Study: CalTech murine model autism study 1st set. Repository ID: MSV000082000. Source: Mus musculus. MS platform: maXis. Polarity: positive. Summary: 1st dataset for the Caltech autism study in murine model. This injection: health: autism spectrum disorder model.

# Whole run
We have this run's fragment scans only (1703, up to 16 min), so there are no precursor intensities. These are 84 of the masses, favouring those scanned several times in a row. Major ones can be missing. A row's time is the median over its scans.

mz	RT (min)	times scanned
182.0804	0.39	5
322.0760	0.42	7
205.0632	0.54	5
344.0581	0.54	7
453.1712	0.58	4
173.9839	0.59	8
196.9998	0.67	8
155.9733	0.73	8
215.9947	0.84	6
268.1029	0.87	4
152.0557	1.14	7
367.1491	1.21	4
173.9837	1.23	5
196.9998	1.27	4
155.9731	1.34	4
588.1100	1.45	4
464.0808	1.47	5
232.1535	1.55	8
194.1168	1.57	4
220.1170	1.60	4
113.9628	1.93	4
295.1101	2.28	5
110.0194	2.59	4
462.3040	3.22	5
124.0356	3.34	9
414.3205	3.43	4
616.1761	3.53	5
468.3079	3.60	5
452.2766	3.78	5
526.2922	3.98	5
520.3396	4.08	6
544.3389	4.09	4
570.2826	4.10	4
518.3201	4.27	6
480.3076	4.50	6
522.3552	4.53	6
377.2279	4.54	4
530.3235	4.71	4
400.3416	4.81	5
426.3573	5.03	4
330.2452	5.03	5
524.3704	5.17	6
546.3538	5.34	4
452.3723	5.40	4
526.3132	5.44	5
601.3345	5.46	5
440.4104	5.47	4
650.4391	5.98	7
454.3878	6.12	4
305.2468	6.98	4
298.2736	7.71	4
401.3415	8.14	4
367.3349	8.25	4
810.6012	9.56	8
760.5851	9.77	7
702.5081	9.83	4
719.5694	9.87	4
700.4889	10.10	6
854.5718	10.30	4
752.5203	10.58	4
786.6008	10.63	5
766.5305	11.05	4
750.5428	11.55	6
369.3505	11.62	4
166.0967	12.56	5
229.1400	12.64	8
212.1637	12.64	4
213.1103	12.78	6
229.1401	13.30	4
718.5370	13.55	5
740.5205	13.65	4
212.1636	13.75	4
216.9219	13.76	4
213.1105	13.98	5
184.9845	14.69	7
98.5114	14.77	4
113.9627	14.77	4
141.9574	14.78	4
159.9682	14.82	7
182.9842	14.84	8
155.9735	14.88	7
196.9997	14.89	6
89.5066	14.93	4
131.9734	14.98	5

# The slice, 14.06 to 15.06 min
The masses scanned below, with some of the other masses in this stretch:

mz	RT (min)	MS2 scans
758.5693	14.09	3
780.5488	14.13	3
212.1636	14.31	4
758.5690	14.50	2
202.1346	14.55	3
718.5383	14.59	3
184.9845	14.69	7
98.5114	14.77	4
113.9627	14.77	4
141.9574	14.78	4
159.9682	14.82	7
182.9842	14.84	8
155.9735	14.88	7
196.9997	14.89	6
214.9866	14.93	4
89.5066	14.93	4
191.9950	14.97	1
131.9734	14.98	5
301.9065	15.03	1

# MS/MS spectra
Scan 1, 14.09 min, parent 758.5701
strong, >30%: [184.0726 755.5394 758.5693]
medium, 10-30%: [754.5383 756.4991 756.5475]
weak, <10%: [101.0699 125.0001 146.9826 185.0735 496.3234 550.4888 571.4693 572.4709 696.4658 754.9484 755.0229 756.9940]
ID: Likely formula C42H80NO8P ([M+H]+, ion C42H81NO8P+). (p = 0.93). Class: Glycerophospholipids.
Peak assignments:
- 758.5693 precursor
- 184.0726 C5H15NO4P+
- 146.9826 C4H4O4P+

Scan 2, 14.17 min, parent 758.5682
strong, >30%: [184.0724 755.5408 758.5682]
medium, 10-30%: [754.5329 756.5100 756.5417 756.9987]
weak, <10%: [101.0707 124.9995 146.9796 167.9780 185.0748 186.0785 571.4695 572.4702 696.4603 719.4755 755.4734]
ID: Likely formula C42H80NO8P ([M+H]+, ion C42H81NO8P+).

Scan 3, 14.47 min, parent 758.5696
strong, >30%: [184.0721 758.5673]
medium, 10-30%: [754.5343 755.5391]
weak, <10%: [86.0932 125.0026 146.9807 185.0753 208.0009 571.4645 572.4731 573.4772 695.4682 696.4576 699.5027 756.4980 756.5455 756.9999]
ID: Likely formula C42H80NO8P ([M+H]+, ion C42H81NO8P+). (p = 0.93). Class: Glycerophospholipids.
Peak assignments:
- 758.5673 precursor
- 184.0721 C5H15NO4P+

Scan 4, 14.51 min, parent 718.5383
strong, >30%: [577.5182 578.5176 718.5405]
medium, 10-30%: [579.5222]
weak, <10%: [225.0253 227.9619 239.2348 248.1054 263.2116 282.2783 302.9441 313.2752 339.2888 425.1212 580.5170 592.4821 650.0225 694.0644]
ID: [M+H]+ of PE 34:1, C39H76NO8P (rule-based lipid annotation). Sum composition; the individual chains are not resolved.
Peak assignments:
- 718.5405 precursor
- 592.4821 C36H67NO3P+
- 577.5182 C37H69O4+ (loss of C2H8NO4P)
- 339.2888 C21H39O3+
- 282.2783 C18H36NO+
- 248.1054 C17H14NO+
- 239.2348 C16H31O+

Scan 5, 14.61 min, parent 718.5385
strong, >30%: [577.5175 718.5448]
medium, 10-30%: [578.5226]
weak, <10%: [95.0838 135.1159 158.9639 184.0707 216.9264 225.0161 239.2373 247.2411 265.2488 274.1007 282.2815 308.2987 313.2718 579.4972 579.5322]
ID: Composition C39H77NO8P+; not identified further. (p = 1.00). Class: Glycerophospholipids.
Peak assignments:
- 579.5322 C37H71O4+ (loss of C2H6NO4P)
- 577.5175 C37H69O4+ (loss of C2H8NO4P)
- 239.2373 C16H31O+

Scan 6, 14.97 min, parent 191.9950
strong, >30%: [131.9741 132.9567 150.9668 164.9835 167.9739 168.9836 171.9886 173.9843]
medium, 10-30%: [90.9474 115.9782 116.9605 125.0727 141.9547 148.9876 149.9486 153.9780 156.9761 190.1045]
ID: Likely inorganic or metal-containing ion. (p = 0.65)

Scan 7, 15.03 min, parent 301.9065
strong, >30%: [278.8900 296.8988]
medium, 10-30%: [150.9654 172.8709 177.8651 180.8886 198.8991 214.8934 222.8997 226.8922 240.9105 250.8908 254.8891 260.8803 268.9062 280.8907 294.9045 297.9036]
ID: Likely inorganic or metal-containing ion. (p = 0.65)

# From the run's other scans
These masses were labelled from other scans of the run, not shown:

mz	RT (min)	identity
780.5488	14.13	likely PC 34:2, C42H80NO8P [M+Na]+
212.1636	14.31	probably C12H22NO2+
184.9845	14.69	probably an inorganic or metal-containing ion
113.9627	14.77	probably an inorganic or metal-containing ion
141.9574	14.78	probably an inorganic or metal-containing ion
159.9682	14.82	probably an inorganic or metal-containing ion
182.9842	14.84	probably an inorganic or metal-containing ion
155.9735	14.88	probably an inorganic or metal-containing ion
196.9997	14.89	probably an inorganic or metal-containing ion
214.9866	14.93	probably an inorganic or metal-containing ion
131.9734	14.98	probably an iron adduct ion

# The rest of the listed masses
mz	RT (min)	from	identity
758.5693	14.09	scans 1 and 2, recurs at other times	probably C42H80NO8P [M+H]+ (perhaps background, or a peak's tail)
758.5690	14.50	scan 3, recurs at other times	probably C42H80NO8P [M+H]+ (perhaps background, or a peak's tail)
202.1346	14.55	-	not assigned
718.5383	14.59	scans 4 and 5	PE 34:1, C39H76NO8P [M+H]+
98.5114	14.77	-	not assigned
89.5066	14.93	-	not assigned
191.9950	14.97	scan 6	probably an inorganic or metal-containing ion
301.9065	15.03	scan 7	probably an inorganic or metal-containing ion